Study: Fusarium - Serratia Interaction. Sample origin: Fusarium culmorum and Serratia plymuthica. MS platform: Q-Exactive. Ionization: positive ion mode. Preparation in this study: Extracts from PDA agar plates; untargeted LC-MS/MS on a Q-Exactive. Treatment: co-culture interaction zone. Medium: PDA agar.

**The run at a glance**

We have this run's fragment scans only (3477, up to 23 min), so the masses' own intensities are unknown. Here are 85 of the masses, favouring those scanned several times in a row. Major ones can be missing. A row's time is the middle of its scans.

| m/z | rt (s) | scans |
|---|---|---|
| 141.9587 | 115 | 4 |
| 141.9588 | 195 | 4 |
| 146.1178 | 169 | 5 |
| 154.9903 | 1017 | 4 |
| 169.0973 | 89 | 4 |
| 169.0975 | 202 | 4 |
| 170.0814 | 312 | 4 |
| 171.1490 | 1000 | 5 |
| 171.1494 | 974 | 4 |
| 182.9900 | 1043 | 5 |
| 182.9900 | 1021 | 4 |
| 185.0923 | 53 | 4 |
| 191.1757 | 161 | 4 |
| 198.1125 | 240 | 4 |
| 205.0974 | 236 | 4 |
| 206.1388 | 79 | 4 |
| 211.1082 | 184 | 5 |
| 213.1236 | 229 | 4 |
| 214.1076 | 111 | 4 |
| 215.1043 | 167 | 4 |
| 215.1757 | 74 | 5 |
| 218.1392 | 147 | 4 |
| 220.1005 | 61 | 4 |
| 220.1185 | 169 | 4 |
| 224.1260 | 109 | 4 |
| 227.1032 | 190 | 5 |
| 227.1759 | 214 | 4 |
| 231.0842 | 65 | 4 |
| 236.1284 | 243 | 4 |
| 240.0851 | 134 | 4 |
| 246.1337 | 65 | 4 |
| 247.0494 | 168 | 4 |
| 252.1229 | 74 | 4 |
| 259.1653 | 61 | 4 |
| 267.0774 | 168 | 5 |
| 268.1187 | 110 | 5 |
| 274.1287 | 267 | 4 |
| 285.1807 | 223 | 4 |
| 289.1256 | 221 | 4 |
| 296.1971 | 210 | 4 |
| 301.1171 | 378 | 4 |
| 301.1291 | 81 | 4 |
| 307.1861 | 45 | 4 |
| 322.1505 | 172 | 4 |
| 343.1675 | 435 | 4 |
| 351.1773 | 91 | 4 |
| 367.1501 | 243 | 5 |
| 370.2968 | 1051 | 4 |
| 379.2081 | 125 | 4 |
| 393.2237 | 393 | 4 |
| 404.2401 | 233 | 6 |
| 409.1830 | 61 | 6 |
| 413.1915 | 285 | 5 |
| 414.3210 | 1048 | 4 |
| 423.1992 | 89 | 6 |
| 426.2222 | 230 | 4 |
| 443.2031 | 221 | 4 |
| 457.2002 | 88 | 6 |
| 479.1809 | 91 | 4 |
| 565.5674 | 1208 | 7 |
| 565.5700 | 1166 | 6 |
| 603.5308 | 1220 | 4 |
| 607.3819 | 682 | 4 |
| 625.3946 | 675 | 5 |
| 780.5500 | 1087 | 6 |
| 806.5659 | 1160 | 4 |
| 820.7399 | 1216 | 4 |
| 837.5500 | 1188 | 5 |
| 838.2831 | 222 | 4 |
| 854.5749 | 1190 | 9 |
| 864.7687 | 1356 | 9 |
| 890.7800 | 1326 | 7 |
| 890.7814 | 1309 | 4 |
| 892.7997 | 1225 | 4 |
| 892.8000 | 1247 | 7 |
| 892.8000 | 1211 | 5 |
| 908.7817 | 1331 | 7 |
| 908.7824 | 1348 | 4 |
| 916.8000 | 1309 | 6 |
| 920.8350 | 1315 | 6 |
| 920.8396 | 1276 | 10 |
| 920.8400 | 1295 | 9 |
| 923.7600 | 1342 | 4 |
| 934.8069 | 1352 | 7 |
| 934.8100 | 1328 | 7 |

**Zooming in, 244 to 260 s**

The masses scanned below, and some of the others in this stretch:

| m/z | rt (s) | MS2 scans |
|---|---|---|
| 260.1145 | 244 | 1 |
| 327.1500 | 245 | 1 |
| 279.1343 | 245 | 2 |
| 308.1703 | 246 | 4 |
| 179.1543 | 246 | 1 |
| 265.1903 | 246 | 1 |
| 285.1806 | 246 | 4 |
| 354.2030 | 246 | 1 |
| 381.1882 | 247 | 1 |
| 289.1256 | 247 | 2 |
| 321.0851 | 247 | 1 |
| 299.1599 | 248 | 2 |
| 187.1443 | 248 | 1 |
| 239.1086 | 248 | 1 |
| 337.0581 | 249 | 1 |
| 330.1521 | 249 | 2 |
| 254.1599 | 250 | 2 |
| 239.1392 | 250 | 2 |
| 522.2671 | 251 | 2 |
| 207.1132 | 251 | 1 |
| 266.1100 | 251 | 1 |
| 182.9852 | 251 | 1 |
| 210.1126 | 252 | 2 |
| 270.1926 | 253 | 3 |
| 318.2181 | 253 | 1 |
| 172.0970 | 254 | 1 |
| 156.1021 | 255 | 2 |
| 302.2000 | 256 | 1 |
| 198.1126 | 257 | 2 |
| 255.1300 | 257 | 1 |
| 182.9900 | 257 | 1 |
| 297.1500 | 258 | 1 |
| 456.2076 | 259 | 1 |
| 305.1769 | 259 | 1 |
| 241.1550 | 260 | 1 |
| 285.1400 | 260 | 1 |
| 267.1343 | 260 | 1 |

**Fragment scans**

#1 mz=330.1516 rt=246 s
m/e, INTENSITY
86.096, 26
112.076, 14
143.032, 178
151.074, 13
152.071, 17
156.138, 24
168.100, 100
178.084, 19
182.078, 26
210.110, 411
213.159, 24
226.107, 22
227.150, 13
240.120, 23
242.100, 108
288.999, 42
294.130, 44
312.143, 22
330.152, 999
Ion C13H25NNaO7+, likely [M+Na]+ of C13H25NO7; structure open. Estimated probability 0.95.
Peak formulas, by exact mass: 86.096 = C5H12N+; 143.032 = C4H8NaO4+; 152.071 = C8H10NO2+; 156.138 = C9H18NO+; 168.100 = C7H15NNaO2+; 178.084 = C8H13NNaO2+; 182.078 = C7H13NNaO3+; 210.110 = C9H17NNaO3+; 226.107 = C11H16NO4+; 240.120 = C10H19NNaO4+ loss of C3H6O3; 242.100 = C9H17NNaO5+ loss of C4H8O2; 312.143 = C13H23NNaO6+ loss of H2O; 330.152 = precursor

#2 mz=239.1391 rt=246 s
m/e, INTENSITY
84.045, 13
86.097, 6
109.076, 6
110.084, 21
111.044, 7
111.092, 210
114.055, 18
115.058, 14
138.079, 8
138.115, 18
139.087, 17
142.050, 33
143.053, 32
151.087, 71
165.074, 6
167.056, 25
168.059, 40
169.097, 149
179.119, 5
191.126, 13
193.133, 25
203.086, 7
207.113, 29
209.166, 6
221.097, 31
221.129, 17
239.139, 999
Best ion formula, uncertain: C12H19N2O3+. Estimated probability 0.53.
Peak formulas, by exact mass: 84.045 = C4H6NO+; 111.092 = C6H11N2+; 114.055 = C5H8NO2+; 139.087 = C7H11N2O+; 142.050 = C6H8NO3+ loss of C6H11N; 151.087 = C8H11N2O+ loss of C4H8O2; 169.097 = C8H13N2O2+ loss of C4H6O; 193.133 = C11H17N2O+ loss of CH2O2; 207.113 = C11H15N2O2+ loss of CH4O; 221.129 = C12H17N2O2+ loss of H2O; 239.139 = precursor

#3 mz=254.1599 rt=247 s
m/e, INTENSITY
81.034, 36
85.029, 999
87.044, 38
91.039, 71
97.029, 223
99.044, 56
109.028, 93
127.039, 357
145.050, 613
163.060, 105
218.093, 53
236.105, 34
Ion C10H24NO6+, likely [M+NH4]+ of C10H20O6; structure open. Estimated probability 0.99.
Peak formulas, by exact mass: 85.029 = C4H5O2+; 91.039 = C3H7O3+; 97.029 = C5H5O2+; 99.044 = C5H7O2+; 109.028 = C6H5O2+; 127.039 = C6H7O3+
Candidates for C10H20O6 [M+NH4]+, with the chance of each: 15% Butyl-a-glucopyranoside, CCCCOC1OC(CO)C(O)C(O)C1O; 9% 2-butan-2-yloxy-6-(hydroxymethyl)oxane-3,4,5-triol, CCC(C)OC1OC(CO)C(O)C(O)C1O; 7% 2-(hydroxymethyl)-6-(2-methylpropoxy)oxane-3,4,5-triol, CC(C)COC1OC(CO)C(O)C(O)C1O; 3% n-butyl-beta-d-fructopyranoside, CCCCOC1(CO)OCC(O)C(O)C1O; 66% none of these

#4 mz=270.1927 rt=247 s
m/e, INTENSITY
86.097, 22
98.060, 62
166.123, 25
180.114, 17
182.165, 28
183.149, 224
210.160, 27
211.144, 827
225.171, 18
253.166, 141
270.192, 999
Tentatively cyclo(L-Leu-Arg), CC(C)CC1NC(=O)C(CCCNC(=N)N)NC1=O or a related isomer (C12H23N5O2, [M+H]+). Estimated probability 0.51.
Peak formulas, by exact mass: 98.060 = C5H8NO+; 183.149 = C10H19N2O+ loss of C2H5N3O; 211.144 = C11H19N2O2+ loss of CH5N3; 253.166 = C12H21N4O2+ loss of NH3; 270.192 = precursor
Candidates for C12H23N5O2 [M+H]+, with the chance of each: 36% cyclo(L-Leu-Arg), CC(C)CC1NC(=O)C(CCCNC(=N)N)NC1=O; 8% CCC(C)C1NC(=O)C(CCCNC(=N)N)NC1=O (in silico); 56% none of these

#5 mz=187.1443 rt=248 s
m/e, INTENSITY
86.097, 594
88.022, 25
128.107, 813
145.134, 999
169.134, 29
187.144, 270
C9H18N2O2, seen as [M+H]+; assigned to N-(5-acetamidopentyl)acetamide, CC(=O)NCCCCCNC(C)=O. Estimated probability 1.00. Likely class: Carboxylic acids and derivatives.
Peak formulas, by exact mass: 86.097 = C5H12N+; 128.107 = C7H14NO+ (*CCCCCNC(C)=O); 145.134 = C7H17N2O+ loss of C2H2O; 187.144 = precursor
Candidates for C9H18N2O2 [M+H]+, with the chance of each: 100% N-(5-acetamidopentyl)acetamide, CC(=O)NCCCCCNC(C)=O; 0% none of these

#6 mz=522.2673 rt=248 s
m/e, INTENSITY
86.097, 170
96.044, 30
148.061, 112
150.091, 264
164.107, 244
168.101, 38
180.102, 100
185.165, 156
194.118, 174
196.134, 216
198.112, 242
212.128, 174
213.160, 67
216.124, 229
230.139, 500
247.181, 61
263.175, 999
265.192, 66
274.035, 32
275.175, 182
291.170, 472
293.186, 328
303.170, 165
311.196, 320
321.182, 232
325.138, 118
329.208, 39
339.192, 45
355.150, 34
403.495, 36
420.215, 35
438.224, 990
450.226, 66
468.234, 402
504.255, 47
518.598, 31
Neutral losses: 3 H2O to 468.234. Small ions: 86.097 C5H12N+. Commonly read as 86.097 (leucine or isoleucine immonium), though other structures fit.

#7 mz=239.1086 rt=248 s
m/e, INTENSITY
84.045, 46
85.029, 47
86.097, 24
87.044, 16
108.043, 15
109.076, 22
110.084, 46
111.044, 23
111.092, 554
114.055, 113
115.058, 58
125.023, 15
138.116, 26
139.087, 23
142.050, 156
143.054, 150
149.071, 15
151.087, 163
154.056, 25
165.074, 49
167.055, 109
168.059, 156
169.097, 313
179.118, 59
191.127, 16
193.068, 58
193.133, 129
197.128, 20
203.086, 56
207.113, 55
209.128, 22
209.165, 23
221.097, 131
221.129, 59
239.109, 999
Neutral losses: H2O to 221.097, 2 H2O to 203.086. Small ions: 85.029 C4H5O2+.

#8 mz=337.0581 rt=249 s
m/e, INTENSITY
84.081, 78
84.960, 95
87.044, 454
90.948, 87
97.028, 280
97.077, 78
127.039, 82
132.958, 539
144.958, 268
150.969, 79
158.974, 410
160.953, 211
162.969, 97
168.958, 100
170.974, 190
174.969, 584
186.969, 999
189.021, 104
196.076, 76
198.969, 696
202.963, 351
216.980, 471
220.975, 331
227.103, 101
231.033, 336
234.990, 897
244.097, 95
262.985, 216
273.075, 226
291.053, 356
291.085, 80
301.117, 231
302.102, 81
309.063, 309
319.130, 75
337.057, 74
Likely inorganic or metal-containing ion. Estimated probability 0.80.

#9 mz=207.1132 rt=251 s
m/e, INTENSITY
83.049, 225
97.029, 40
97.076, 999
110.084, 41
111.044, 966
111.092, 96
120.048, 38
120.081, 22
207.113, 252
Composition C11H15N2O2+; not identified further. Estimated probability 1.00.
Peak formulas, by exact mass: 83.049 = C5H7O+; 97.076 = C5H9N2+; 111.044 = C6H7O2+ loss of C5H8N2; 111.092 = C6H11N2+ loss of C5H4O2; 207.113 = precursor

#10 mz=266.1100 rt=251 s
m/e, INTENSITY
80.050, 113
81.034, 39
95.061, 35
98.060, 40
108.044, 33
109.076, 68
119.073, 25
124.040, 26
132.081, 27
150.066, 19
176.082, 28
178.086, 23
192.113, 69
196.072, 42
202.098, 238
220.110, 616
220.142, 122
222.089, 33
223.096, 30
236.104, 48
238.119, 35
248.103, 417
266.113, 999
Small ions: 109.076 C6H9N2+, 95.061 C5H7N2+, 81.034 C5H5O+, 80.050 C5H6N+.

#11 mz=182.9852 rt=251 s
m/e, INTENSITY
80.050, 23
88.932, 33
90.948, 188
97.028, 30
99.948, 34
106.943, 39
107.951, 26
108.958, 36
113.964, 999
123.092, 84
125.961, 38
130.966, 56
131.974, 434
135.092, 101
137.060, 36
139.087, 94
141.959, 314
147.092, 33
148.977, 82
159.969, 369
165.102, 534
Probably not a sample metabolite as such: iron adduct ion, FeC5H7N2O2+. Estimated probability 0.91.

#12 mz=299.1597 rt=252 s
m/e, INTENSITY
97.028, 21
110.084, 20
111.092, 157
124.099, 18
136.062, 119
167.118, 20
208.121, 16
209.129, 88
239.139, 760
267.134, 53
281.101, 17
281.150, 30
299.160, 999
Best ion formula, uncertain: C14H23N2O5+. Estimated probability 0.58.
Peak formulas, by exact mass: 111.092 = C6H11N2+; 209.129 = C11H17N2O2+ loss of C3H6O3; 239.139 = C12H19N2O3+ loss of C2H4O2; 267.134 = C13H19N2O4+ loss of CH4O; 299.160 = precursor

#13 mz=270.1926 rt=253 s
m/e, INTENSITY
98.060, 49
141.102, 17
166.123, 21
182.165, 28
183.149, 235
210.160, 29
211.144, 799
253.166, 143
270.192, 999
Tentatively cyclo(L-Leu-Arg), CC(C)CC1NC(=O)C(CCCNC(=N)N)NC1=O or a related isomer (C12H23N5O2, [M+H]+). Estimated probability 0.51. Likely class: Carboxylic acids and derivatives.
Peak formulas, by exact mass: 98.060 = C5H8NO+; 183.149 = C10H19N2O+ loss of C2H5N3O; 211.144 = C11H19N2O2+ loss of CH5N3; 253.166 = C12H21N4O2+ loss of NH3; 270.192 = precursor
Candidates for C12H23N5O2 [M+H]+, with the chance of each: 36% cyclo(L-Leu-Arg), CC(C)CC1NC(=O)C(CCCNC(=N)N)NC1=O; 8% CCC(C)C1NC(=O)C(CCCNC(=N)N)NC1=O (in silico); 56% none of these

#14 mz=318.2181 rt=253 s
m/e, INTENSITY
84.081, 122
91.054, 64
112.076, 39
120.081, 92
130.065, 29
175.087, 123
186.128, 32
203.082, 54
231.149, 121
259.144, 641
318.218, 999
Tentative formulas, best first: C18H28N3O2+, score 0.85. The first would be C18H27N3O2 as [M+H]+. Assuming C18H28N3O2+: fragment formulas: 259.144 C15H19N2O2+, 231.149 C14H19N2O+, 203.082 C11H11N2O2+, 186.128 C13H16N+, 175.087 C10H11N2O+, 130.065 C9H8N+, 120.081 C8H10N+, 112.076 C6H10NO+, 91.054 C7H7+, 84.081 C5H10N+. Neutral losses: C3H9N to 259.144.

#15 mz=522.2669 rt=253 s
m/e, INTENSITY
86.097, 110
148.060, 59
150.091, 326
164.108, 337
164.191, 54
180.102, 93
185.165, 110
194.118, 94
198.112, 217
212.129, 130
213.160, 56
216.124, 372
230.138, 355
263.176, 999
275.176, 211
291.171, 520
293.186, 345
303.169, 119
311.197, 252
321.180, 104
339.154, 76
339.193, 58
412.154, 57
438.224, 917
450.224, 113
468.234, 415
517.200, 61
Neutral losses: 3 H2O to 468.234. Small ions: 164.108 C10H14NO+, 86.097 C5H12N+.

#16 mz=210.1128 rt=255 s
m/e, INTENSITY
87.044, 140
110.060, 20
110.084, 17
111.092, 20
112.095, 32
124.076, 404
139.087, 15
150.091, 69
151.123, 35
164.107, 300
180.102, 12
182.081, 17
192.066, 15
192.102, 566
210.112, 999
Composition C11H16NO3+; not identified further. Estimated probability 1.00.
Peak formulas, by exact mass: 87.044 = C4H7O2+; 124.076 = C7H10NO+ loss of C4H6O2; 150.091 = C9H12NO+ loss of C2H4O2; 164.107 = C10H14NO+ loss of CH2O2; 192.102 = C11H14NO2+ loss of H2O; 210.112 = precursor

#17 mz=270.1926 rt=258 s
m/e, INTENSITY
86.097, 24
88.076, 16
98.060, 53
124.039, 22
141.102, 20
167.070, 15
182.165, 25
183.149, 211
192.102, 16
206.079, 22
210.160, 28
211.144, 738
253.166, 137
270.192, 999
Tentatively cyclo(L-Leu-Arg), CC(C)CC1NC(=O)C(CCCNC(=N)N)NC1=O or a related isomer (C12H23N5O2, [M+H]+). Estimated probability 0.51.
Peak formulas, by exact mass: 98.060 = C5H8NO+; 183.149 = C10H19N2O+ loss of C2H5N3O; 211.144 = C11H19N2O2+ loss of CH5N3; 253.166 = C12H21N4O2+ loss of NH3; 270.192 = precursor
Candidates for C12H23N5O2 [M+H]+, with the chance of each: 36% cyclo(L-Leu-Arg), CC(C)CC1NC(=O)C(CCCNC(=N)N)NC1=O; 8% CCC(C)C1NC(=O)C(CCCNC(=N)N)NC1=O (in silico); 56% none of these

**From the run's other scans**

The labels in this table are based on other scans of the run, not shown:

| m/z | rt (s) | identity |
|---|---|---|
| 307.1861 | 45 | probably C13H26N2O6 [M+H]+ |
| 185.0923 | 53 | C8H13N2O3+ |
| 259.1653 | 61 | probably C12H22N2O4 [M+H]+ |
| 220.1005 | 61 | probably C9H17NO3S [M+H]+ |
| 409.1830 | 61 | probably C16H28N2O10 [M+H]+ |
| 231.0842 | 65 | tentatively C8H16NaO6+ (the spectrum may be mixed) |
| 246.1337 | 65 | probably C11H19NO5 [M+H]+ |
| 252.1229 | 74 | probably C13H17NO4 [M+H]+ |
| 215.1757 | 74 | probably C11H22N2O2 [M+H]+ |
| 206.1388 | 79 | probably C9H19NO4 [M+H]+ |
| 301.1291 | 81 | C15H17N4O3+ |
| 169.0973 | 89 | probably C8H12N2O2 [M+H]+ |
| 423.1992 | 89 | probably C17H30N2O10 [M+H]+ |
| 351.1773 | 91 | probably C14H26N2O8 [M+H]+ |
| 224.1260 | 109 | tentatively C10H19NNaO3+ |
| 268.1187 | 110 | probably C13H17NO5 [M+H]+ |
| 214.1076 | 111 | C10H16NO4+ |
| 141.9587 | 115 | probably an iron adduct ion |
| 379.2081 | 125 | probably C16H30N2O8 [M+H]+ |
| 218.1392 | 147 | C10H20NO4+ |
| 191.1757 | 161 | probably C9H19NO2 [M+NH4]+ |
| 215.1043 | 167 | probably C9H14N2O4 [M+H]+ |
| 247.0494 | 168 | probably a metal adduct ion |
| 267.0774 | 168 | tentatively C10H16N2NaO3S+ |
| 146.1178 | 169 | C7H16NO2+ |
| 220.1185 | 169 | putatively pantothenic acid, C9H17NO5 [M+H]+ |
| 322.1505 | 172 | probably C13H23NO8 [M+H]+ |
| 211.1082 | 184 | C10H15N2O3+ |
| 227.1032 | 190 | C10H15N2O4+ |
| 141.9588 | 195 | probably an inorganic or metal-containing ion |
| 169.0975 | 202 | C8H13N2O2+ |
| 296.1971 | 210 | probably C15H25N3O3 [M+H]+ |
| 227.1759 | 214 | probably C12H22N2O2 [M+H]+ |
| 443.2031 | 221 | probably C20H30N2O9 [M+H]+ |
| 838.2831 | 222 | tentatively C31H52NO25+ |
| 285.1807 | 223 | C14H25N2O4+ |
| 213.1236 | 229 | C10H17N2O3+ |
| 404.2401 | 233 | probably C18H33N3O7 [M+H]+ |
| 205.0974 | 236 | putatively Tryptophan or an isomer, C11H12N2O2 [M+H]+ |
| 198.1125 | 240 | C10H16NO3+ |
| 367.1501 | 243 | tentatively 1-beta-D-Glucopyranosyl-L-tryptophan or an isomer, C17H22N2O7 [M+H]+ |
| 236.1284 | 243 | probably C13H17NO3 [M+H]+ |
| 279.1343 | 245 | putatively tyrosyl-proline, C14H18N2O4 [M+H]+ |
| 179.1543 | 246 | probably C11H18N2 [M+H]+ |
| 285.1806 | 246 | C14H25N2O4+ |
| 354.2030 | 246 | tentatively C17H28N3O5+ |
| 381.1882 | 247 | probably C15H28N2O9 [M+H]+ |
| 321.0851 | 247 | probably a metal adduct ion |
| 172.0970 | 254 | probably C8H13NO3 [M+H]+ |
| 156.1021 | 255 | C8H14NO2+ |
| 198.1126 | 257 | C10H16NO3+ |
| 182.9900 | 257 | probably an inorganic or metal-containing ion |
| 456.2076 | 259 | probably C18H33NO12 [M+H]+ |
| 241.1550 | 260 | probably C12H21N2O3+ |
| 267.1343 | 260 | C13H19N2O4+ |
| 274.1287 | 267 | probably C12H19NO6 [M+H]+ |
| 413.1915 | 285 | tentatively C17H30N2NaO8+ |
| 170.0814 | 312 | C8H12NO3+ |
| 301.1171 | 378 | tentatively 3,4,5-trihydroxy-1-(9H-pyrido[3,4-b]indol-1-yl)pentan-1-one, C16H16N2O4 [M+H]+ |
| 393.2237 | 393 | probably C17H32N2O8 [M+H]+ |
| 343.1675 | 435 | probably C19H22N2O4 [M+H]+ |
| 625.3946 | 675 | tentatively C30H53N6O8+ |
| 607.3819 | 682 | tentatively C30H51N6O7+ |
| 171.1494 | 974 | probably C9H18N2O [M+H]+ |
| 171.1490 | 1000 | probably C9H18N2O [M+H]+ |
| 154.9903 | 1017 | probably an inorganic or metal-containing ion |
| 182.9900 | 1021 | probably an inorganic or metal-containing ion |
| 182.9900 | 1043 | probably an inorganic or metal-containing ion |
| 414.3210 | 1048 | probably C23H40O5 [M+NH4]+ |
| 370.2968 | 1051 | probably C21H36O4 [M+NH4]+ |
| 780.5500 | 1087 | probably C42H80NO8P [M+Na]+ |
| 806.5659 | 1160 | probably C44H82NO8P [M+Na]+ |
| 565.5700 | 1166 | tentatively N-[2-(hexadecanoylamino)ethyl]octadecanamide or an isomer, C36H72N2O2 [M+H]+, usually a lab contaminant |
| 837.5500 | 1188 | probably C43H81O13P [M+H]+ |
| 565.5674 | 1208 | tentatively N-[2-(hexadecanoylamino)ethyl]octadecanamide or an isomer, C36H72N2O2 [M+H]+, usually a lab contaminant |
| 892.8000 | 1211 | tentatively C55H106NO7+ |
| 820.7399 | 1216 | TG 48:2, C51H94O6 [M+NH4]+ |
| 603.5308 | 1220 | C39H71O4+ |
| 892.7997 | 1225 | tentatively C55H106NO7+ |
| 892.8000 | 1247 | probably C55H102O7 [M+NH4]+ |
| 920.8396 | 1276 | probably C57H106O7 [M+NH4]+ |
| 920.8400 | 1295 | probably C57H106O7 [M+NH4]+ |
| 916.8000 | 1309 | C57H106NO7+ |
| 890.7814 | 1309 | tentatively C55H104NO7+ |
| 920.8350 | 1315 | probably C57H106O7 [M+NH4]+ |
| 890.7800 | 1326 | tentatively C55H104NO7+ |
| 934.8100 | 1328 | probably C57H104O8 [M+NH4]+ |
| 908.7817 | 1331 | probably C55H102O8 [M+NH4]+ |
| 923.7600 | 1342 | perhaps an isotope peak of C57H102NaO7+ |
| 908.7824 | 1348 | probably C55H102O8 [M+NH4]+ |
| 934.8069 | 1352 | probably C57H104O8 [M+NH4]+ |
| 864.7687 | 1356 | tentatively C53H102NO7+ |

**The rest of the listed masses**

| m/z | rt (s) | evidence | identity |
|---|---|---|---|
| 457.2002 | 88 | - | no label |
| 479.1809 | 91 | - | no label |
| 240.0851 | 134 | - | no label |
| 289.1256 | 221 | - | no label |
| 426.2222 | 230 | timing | probably [M+Na]+ of the molecule that gives 404.2401 (C18H33N3O7) |
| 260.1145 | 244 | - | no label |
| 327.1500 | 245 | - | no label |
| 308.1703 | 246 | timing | probably [M+H]+ of the molecule that gives 330.1521 (C13H25NO7) |
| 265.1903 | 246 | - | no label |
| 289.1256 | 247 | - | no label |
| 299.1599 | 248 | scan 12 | tentatively C14H23N2O5+ |
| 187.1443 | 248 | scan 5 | N-(5-acetamidopentyl)acetamide, C9H18N2O2 [M+H]+ |
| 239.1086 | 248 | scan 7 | no label |
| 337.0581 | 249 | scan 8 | probably an inorganic or metal-containing ion |
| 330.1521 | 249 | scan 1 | probably C13H25NO7 [M+Na]+ |
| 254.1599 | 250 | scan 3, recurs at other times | probably C10H20O6 [M+NH4]+ (perhaps background, or a peak's tail) |
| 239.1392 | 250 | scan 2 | tentatively C12H19N2O3+ |
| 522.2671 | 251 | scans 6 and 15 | no label |
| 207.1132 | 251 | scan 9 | C11H15N2O2+ |
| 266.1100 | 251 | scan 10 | no label |
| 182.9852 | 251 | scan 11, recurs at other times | probably an iron adduct ion (perhaps background, or a peak's tail) |
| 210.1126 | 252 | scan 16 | C11H16NO3+ |
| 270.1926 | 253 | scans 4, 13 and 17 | tentatively cyclo(L-Leu-Arg) or an isomer, C12H23N5O2 [M+H]+ |
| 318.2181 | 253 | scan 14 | no label |
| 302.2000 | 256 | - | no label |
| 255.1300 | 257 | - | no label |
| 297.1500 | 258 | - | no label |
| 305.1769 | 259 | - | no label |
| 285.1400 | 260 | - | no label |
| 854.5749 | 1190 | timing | probably [M+NH4]+ of the molecule that gives 837.5500 (C43H81O13P) |

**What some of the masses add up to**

- At 233 s, 2 masses probably come from one molecule, C18H33N3O7: 404.2401 [M+H]+ and 426.2222 [M+Na]+.
- At 249 s, 2 masses probably come from one molecule, C13H25NO7: 330.1521 [M+Na]+ and 308.1703 [M+H]+.
- At 1188 s, 2 masses probably come from one molecule, C43H81O13P: 837.5500 [M+H]+ and 854.5749 [M+NH4]+.